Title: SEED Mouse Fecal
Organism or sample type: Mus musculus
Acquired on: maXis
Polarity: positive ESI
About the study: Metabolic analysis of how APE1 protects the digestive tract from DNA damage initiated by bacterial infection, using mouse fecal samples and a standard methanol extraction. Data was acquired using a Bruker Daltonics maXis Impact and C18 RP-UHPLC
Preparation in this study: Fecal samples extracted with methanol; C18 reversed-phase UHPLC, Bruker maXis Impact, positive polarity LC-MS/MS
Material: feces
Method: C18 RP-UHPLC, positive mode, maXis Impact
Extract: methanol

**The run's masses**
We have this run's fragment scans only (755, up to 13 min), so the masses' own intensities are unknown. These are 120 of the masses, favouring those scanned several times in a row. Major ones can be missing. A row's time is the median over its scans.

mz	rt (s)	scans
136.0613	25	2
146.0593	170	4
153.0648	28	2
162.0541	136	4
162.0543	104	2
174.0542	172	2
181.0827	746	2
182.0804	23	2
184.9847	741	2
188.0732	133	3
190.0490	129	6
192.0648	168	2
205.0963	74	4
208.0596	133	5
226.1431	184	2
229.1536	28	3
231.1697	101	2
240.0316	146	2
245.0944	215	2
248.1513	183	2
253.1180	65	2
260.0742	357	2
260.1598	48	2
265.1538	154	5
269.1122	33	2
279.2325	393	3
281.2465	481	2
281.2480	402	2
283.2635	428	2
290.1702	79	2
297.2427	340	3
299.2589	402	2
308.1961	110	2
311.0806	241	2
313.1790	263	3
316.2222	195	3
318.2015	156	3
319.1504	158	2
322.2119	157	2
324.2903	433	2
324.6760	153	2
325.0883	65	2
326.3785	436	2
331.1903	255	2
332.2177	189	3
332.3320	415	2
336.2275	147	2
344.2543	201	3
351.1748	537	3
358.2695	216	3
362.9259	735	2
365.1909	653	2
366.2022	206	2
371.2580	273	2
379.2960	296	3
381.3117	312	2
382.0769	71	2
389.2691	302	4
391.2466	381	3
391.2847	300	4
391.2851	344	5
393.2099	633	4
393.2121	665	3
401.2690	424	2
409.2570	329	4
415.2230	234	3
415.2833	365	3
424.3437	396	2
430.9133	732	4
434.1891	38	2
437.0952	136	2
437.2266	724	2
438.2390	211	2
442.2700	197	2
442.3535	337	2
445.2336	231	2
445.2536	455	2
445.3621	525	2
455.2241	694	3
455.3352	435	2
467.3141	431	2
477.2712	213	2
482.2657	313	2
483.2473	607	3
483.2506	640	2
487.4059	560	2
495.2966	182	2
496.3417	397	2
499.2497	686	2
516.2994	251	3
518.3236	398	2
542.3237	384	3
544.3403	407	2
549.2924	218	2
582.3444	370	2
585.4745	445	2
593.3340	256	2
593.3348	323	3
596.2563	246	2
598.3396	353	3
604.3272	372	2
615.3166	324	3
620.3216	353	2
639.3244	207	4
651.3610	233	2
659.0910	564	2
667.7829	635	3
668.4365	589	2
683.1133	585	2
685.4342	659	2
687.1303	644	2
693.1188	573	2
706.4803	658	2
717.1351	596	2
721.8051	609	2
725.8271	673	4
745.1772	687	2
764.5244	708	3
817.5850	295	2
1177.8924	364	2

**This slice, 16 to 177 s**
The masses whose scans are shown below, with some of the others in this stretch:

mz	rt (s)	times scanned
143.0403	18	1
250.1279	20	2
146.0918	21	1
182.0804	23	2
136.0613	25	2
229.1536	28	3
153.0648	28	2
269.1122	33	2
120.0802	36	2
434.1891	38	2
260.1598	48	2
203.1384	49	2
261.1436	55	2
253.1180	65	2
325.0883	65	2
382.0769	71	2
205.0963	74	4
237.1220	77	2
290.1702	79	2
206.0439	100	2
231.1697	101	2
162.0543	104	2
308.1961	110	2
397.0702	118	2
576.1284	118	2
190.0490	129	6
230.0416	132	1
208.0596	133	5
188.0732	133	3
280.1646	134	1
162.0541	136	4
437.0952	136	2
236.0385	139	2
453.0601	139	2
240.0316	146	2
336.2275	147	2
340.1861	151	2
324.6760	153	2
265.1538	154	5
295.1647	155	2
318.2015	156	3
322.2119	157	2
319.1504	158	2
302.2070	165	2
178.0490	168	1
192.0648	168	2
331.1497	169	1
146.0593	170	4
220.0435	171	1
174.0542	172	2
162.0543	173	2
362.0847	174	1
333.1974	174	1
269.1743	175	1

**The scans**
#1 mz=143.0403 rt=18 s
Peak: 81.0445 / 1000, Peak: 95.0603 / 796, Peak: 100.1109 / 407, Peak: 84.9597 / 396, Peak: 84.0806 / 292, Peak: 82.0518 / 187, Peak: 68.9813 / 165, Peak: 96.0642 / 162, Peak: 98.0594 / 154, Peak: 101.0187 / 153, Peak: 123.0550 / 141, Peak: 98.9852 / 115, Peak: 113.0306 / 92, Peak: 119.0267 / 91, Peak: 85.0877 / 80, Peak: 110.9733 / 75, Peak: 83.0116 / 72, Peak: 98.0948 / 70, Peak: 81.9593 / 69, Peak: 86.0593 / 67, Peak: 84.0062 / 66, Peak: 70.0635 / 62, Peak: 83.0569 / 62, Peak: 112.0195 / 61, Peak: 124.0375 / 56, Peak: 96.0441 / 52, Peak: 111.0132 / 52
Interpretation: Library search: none. No formula scored well. Small ions: 81.0445 C4H5N2+, 70.0635 C4H8N+.

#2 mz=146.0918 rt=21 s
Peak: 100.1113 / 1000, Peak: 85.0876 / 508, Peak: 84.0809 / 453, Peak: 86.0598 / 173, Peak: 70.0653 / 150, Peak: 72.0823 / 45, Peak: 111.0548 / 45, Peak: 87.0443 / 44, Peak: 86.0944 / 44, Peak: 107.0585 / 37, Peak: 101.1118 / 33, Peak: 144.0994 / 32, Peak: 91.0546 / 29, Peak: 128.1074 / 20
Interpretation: The ion is C5H12N3O2+.

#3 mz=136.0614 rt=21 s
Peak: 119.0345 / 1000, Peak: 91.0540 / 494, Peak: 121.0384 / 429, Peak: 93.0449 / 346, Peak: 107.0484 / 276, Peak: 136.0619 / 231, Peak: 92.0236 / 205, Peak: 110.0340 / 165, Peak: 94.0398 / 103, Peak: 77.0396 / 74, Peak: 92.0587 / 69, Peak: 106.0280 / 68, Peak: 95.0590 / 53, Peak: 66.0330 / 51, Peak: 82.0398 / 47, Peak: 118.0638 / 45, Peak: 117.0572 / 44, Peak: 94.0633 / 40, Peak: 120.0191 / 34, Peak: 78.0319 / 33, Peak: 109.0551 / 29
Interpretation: The ion is C5H6N5+. This scan alone may not settle the call.
Peak formulas, by exact mass:
136.0619 = C5H6N5+ (precursor)
119.0345 = C5H3N4+
94.0398 = C4H4N3+
92.0236 = C4H2N3+
82.0398 = C3H4N3+

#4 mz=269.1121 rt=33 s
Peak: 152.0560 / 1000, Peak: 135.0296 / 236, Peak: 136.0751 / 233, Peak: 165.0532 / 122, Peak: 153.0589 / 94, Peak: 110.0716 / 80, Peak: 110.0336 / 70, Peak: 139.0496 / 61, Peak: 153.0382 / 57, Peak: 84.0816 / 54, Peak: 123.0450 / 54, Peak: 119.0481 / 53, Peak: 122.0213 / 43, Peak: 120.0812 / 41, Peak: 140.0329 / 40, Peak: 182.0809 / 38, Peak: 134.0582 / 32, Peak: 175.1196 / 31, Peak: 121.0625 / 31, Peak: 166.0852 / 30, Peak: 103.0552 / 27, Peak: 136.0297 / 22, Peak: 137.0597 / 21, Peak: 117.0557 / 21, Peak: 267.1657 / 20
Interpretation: Tentatively Ser-Tyr, NC(CO)C(=O)NC(Cc1ccc(O)cc1)C(=O)O or a related isomer (C12H16N2O5, [M+H]+).
Peak formulas, by exact mass:
165.0532 = C9H9O3+
152.0560 = C4H10NO5+
139.0496 = C6H7N2O2+
136.0751 = C8H10NO+
135.0296 = C4H7O5+
123.0450 = C7H7O2+
120.0812 = C8H10N+
119.0481 = C8H7O+
84.0816 = C5H10N+
Chance of each structure for C12H16N2O5 [M+H]+:
0.26 Ser-Tyr, NC(CO)C(=O)NC(Cc1ccc(O)cc1)C(=O)O
0.74 other

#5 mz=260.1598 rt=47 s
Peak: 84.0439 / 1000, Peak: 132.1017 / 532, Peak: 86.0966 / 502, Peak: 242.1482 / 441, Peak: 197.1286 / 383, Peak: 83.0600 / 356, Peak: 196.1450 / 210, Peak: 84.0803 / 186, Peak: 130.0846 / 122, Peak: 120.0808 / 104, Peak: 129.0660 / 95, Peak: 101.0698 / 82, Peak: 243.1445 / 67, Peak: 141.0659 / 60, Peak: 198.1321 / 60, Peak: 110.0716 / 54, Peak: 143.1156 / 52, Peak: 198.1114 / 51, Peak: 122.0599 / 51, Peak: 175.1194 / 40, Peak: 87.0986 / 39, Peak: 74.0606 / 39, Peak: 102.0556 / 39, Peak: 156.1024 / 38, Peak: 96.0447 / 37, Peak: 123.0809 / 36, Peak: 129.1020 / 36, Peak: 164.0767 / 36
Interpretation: Tentatively Gln-Leu, CC(C)CC(NC(=O)C(N)CCC(N)=O)C(=O)O or a related isomer (C11H21N3O4, [M+H]+). Likely class: Carboxylic acids and derivatives.
Peak formulas, by exact mass:
242.1482 = C11H20N3O3+
198.1114 = C10H16NO3+
197.1286 = C10H17N2O2+
196.1450 = C10H18N3O+
141.0659 = C6H9N2O2+
132.1017 = C6H14NO2+
130.0846 = C6H12NO2+
129.0660 = C5H9N2O2+
122.0599 = C7H8NO+
120.0808 = C8H10N+
110.0716 = C5H8N3+
101.0698 = C4H9N2O+
86.0966 = C5H12N+
84.0803 = C5H10N+
84.0439 = C4H6NO+
83.0600 = C4H7N2+

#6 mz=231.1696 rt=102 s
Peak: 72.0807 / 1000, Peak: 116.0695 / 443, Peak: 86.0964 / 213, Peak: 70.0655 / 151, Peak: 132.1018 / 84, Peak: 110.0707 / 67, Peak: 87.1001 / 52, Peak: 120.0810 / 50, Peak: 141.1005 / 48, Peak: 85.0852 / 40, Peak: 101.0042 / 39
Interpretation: C11H23N2O3+; most likely C11H22N2O3 as [M+H]+. No structure assigned. Likely class: Carboxylic acids and derivatives.
Peak formulas, by exact mass:
141.1005 = C7H13N2O+
132.1018 = C6H14NO2+
120.0810 = C8H10N+
116.0695 = C5H10NO2+
86.0964 = C5H12N+
72.0807 = C4H10N+
70.0655 = C4H8N+

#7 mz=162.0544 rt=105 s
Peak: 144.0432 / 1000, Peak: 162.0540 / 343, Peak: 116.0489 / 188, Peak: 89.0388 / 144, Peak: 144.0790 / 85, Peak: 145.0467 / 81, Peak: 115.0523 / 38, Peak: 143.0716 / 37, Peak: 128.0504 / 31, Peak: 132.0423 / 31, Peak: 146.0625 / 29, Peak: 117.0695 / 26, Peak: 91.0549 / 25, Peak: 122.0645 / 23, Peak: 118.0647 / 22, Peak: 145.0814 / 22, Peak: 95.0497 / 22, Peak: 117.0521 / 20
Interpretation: C9H8NO2+; most likely C9H7NO2 as [M+H]+. No structure assigned.
Peak formulas, by exact mass:
162.0540 = C9H8NO2+ (precursor)
144.0432 = C9H6NO+
116.0489 = C8H6N+
89.0388 = C7H5+
Chance of each structure for C9H7NO2 [M+H]+:
0.14 2,4-Quinolinediol, Oc1cc(O)c2ccccc2n1
0.06 2,8-Quinolinediol, O=c1ccc2cccc(O)c2[nH]1
0.04 quinoline-2,6-diol, Oc1ccc2nc(O)ccc2c1
0.04 7-hydroxy-1H-quinolin-2-one, O=c1ccc2ccc(O)cc2[nH]1
0.72 other

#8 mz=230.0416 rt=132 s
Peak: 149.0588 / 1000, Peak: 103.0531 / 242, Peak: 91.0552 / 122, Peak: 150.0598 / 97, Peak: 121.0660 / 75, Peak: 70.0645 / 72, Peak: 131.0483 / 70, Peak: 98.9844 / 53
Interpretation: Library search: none. Tentative formulas, best first: C8H12N3OS2+ 0.43; C10H13ClNOS+ 0.11. Small ions: 70.0645 C4H8N+.

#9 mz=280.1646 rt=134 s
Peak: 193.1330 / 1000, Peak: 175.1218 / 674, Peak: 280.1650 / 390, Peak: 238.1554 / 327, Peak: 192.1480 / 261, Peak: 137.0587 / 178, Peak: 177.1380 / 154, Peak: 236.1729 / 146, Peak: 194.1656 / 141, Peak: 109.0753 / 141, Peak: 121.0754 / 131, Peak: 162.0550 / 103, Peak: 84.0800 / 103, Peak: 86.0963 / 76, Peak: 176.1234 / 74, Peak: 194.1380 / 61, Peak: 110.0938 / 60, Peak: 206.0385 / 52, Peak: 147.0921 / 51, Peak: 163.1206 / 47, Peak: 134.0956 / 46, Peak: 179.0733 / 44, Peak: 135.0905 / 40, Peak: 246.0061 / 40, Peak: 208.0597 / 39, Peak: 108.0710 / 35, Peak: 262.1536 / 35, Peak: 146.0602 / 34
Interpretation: C14H22N3O3+; most likely C14H21N3O3 as [M+H]+. No structure assigned.
Peak formulas, by exact mass:
280.1650 = C14H22N3O3+ (precursor)
238.1554 = C12H20N3O2+
194.1656 = C11H20N3+
193.1330 = C11H17N2O+
192.1480 = C11H18N3+
177.1380 = C11H17N2+
175.1218 = C11H15N2+
162.0550 = C9H8NO2+
147.0921 = C9H11N2+
137.0587 = C8H9O2+
135.0905 = C8H11N2+
134.0956 = C9H12N+
121.0754 = C7H9N2+
109.0753 = C6H9N2+
86.0963 = C5H12N+
84.0800 = C5H10N+

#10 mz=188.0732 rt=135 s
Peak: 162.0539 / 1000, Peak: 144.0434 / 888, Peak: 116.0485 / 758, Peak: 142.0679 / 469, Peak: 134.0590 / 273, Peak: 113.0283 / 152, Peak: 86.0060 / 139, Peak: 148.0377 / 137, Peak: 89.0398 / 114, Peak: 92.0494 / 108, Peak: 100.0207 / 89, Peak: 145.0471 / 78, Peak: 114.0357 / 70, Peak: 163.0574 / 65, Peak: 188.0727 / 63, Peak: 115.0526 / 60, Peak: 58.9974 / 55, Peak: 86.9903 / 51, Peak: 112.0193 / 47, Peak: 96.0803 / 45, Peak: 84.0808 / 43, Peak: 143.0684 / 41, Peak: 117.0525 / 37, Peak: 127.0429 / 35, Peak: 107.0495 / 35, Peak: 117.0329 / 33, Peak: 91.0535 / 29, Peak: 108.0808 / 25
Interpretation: C8H14NO2S+; most likely C8H13NO2S as [M+H]+. No structure assigned. Much of the strong signal is not assigned to this ion.

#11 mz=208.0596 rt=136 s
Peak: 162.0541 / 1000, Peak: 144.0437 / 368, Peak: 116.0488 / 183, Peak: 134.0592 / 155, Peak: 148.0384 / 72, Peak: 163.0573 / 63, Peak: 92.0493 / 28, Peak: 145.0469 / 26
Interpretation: C10H10NO4+; most likely C10H9NO4 as [M+H]+. No structure assigned.
Peak formulas, by exact mass:
162.0541 = C9H8NO2+
148.0384 = C8H6NO2+
144.0437 = C9H6NO+
134.0592 = C8H8NO+
116.0488 = C8H6N+
Chance of each structure for C10H9NO4 [M+H]+:
0.14 2-(7-hydroxy-2-oxo-1,3-dihydroindol-3-yl)acetic acid, O=C(O)CC1C(=O)Nc2c(O)cccc21
0.05 2-(6-hydroxy-2-oxo-1,3-dihydroindol-3-yl)acetic acid, O=C(O)CC1C(=O)Nc2cc(O)ccc21
0.03 2-(5-hydroxy-2-oxo-1,3-dihydroindol-3-yl)acetic acid, O=C(O)CC1C(=O)Nc2ccc(O)cc21 (in silico)
0.78 other

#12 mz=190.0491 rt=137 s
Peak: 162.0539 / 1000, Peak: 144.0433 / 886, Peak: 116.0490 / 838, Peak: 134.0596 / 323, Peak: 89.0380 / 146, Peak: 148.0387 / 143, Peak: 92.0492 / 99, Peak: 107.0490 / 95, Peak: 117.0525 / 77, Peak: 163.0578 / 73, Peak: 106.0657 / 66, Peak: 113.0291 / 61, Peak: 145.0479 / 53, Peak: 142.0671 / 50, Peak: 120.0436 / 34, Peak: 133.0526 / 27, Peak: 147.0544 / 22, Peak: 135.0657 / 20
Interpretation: Elutes with scan 11, and the two masses fit one molecule, C10H9NO4, as [M+H]+ there and [M+H-H2O]+ here. So this ion is probably C10H8NO3+.
Peak formulas, by exact mass:
162.0539 = C9H8NO2+
144.0433 = C9H6NO+
134.0596 = C8H8NO+
116.0490 = C8H6N+
107.0490 = C7H7O+
106.0657 = C7H8N+
89.0380 = C7H5+

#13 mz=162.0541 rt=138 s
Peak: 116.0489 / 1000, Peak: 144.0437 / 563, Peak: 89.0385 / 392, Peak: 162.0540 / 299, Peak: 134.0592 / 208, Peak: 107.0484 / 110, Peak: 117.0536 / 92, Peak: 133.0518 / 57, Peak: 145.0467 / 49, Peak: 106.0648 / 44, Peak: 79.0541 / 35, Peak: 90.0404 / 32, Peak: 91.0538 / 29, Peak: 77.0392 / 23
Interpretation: The ion is C9H8NO2+.
Peak formulas, by exact mass:
162.0540 = C9H8NO2+ (precursor)
144.0437 = C9H6NO+
134.0592 = C8H8NO+
116.0489 = C8H6N+
107.0484 = C7H7O+
106.0648 = C7H8N+
89.0385 = C7H5+

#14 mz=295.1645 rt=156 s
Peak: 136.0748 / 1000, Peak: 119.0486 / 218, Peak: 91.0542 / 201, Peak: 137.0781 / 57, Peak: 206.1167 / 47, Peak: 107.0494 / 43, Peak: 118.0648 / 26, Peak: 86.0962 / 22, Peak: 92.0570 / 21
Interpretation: H-Tyr-Leu-OH, CC(C)CC(NC(=O)C(N)Cc1ccc(O)cc1)C(=O)O or a close isomer (C15H22N2O4, [M+H]+). Likely class: Carboxylic acids and derivatives.
Peak formulas, by exact mass:
206.1167 = C12H16NO2+
136.0748 = C8H10NO+
119.0486 = C8H7O+
107.0494 = C7H7O+
91.0542 = C7H7+
Chance of each structure for C15H22N2O4 [M+H]+:
0.40 H-Tyr-Leu-OH, CC(C)CC(NC(=O)C(N)Cc1ccc(O)cc1)C(=O)O
0.09 H-Tyr-Ile-OH, CCC(C)C(NC(=O)C(N)Cc1ccc(O)cc1)C(=O)O
0.51 other

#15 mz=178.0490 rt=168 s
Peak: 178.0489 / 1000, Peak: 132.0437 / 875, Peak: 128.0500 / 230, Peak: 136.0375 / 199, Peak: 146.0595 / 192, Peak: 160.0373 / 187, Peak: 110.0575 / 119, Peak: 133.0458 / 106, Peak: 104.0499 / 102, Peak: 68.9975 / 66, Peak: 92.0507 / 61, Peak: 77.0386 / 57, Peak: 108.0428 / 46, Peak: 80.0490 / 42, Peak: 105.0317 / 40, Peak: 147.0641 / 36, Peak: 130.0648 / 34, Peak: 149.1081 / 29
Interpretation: C9H8NO3+; most likely C9H7NO3 as [M+H]+. No structure assigned.

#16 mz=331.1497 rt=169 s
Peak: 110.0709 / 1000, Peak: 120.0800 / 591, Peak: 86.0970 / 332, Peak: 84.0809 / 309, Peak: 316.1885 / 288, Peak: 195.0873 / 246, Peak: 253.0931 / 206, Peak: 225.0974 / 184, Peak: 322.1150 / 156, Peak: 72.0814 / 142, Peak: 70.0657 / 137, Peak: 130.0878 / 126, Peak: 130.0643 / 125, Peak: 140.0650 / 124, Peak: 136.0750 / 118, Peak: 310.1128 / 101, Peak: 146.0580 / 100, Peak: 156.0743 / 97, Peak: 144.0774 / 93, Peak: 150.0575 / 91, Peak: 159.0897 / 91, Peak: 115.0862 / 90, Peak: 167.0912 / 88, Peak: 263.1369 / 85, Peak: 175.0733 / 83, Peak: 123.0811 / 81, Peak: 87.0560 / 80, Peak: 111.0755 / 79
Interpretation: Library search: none. Tentative formulas, best first: C14H23N2O7+ 0.11. Small ions: 123.0811 C8H11O+, 115.0862 C5H11N2O+, 87.0560 C3H7N2O+, 86.0970 C5H12N+, 84.0809 C5H10N+, 72.0814 C4H10N+, 70.0657 C4H8N+. Possible markers: 86.0970 (leucine or isoleucine immonium), 84.0809 (lysine or pipecolate immonium).

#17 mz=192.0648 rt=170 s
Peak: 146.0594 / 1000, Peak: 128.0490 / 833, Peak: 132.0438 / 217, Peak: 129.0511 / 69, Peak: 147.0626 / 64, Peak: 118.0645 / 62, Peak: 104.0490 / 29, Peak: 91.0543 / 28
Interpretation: (2-oxo-2,3-dihydro-1H-indol-3-yl)acetic acid, C10H9NO3, [M+H]+, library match (level 2). SMILES O=C(O)CC1C(=O)Nc2ccccc21.
Peak formulas, by exact mass:
146.0594 = C9H8NO+
132.0438 = C8H6NO+
128.0490 = C9H6N+
118.0645 = C8H8N+
104.0490 = C7H6N+
91.0543 = C7H7+ benzyl/tropylium

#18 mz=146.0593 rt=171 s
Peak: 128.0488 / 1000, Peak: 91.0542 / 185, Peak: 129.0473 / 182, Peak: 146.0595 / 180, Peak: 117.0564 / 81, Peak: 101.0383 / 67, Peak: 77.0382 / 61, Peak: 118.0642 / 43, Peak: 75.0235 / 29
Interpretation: The ion is C9H8NO+.
Peak formulas, by exact mass:
146.0595 = C9H8NO+ (precursor)
128.0488 = C9H6N+
118.0642 = C8H8N+
101.0383 = C8H5+
91.0542 = C7H7+
77.0382 = C6H5+

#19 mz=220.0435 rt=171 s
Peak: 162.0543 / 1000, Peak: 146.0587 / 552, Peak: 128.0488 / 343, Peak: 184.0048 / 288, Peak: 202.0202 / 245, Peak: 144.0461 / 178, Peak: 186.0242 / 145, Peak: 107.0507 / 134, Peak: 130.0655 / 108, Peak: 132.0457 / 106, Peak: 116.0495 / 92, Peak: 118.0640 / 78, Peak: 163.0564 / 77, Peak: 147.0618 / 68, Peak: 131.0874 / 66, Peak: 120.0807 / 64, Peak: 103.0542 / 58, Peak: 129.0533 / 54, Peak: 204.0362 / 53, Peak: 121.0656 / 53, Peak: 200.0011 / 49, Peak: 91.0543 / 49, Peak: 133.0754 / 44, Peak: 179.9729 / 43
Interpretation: Reads as calcium adduct ion (CaC7H16O3S+).

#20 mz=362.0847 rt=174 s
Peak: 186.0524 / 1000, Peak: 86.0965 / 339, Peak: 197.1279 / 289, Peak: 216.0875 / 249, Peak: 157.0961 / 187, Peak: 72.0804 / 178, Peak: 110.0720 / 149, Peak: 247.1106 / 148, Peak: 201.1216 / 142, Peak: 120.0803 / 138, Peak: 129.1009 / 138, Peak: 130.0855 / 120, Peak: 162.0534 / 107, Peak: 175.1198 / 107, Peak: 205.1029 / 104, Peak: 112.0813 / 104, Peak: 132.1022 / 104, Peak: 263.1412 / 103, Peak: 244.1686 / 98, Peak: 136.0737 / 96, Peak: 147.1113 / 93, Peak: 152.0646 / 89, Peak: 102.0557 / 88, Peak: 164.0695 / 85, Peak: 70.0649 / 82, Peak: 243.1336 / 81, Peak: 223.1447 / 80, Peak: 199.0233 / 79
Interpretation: C15H17NNaO8+; most likely C15H17NO8 as [M+Na]+. No structure assigned. Another ion of the same compound would help confirm this.
Peak formulas, by exact mass:
216.0875 = C9H14NO5+
199.0233 = C8H7O6+
186.0524 = C9H9NNaO2+
164.0695 = C9H10NO2+
136.0737 = C6H11NNaO+
130.0855 = C6H12NO2+
120.0803 = C8H10N+
102.0557 = C4H8NO2+
86.0965 = C5H12N+
72.0804 = C4H10N+
70.0649 = C4H8N+

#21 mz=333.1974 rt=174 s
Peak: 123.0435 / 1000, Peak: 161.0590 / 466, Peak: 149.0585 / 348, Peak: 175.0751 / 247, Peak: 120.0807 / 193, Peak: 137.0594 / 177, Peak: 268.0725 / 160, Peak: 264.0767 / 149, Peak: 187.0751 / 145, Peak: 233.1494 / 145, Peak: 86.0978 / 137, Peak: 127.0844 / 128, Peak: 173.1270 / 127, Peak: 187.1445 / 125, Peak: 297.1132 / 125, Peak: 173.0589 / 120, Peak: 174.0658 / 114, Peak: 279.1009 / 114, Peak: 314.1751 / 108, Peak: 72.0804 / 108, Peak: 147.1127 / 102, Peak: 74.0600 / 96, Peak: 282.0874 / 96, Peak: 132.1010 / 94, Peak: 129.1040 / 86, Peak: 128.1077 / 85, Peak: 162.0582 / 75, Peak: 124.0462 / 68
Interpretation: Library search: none. No formula scored well. Small ions: 128.1077 C7H14NO+, 120.0807 C8H10N+, 74.0600 C3H8NO+, 72.0804 C4H10N+. Possible markers: 120.0807 (phenylalanine immonium).

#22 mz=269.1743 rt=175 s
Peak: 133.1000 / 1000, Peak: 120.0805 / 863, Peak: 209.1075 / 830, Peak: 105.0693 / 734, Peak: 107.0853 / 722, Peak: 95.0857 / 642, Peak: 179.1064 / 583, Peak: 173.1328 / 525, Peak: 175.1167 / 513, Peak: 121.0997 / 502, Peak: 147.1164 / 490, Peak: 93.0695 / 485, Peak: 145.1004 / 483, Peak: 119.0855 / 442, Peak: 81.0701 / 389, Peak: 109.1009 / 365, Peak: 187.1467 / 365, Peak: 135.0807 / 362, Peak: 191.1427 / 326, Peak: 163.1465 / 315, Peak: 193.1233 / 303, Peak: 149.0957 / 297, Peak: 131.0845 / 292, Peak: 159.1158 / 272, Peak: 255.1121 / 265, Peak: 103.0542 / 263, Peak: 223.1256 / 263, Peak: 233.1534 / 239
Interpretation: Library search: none. No formula scored well. Neutral losses: 2 H2O to 233.1534. Small ions: 147.1164 C11H15+, 120.0805 C8H10N+, 119.0855 C9H11+, 109.1009 C8H13+, 107.0853 C8H11+, 95.0857 C7H11+, 93.0695 C7H9+, 81.0701 C6H9+. Possible markers: 120.0805 (phenylalanine immonium).

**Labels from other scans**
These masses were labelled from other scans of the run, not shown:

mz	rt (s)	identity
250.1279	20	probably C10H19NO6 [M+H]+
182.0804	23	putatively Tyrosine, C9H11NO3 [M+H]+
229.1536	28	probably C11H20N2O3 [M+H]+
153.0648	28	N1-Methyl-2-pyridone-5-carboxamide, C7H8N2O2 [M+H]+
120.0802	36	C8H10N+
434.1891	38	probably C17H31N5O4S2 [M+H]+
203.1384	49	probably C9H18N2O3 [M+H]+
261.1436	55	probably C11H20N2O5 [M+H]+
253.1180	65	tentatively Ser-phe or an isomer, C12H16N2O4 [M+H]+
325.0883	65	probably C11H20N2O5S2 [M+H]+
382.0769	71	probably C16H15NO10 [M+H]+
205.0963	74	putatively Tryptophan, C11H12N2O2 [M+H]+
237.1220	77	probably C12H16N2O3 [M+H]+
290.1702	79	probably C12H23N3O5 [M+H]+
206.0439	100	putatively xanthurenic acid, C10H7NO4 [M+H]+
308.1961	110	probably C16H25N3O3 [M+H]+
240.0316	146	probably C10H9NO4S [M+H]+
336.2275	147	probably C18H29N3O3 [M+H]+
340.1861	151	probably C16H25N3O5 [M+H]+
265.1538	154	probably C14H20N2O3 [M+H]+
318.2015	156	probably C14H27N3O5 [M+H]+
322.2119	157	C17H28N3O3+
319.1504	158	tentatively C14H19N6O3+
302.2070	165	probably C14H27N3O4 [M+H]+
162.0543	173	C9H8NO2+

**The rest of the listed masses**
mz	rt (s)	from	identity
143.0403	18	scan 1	no label
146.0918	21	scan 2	probably C5H12N3O2+
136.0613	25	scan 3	probably C5H6N5+
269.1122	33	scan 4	tentatively Ser-Tyr or an isomer, C12H16N2O5 [M+H]+
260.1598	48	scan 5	tentatively Gln-Leu or an isomer, C11H21N3O4 [M+H]+
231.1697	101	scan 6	probably C11H22N2O3 [M+H]+
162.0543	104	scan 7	probably C9H7NO2 [M+H]+
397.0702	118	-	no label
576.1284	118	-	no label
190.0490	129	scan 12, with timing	probably [M+H-H2O]+ of the molecule that gives 208.0596 (C10H9NO4)
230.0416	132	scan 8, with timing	probably [M+Na]+ of the molecule that gives 208.0596 (C10H9NO4)
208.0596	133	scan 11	probably C10H9NO4 [M+H]+
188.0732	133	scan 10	probably C8H13NO2S [M+H]+ (the spectrum may be mixed)
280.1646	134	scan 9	probably C14H21N3O3 [M+H]+
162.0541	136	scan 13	C9H8NO2+
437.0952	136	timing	probably [2M+Na]+ of the molecule that gives 208.0596 (C10H9NO4)
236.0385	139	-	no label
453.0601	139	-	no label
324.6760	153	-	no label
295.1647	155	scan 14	H-Tyr-Leu-OH or an isomer, C15H22N2O4 [M+H]+
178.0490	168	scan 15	probably C9H7NO3 [M+H]+
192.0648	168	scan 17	putatively (2-oxo-2,3-dihydro-1H-indol-3-yl)acetic acid, C10H9NO3 [M+H]+
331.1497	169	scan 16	no label
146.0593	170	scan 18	C9H8NO+
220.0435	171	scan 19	probably a calcium adduct ion
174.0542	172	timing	probably [M+H-H2O]+ of the molecule that gives 192.0648 (putatively (2-oxo-2,3-dihydro-1H-indol-3-yl)acetic acid)
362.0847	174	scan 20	probably C15H17NO8 [M+Na]+
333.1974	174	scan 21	no label
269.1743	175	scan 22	no label

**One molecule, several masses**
- At 133 s, 4 masses probably come from one molecule, C10H9NO4: 208.0596 [M+H]+, 230.0416 [M+Na]+, 190.0490 [M+H-H2O]+ and 437.0952 [2M+Na]+.
- At 168 s, 2 masses probably come from one molecule, putatively (2-oxo-2,3-dihydro-1H-indol-3-yl)acetic acid (C10H9NO3): 192.0648 [M+H]+ and 174.0542 [M+H-H2O]+.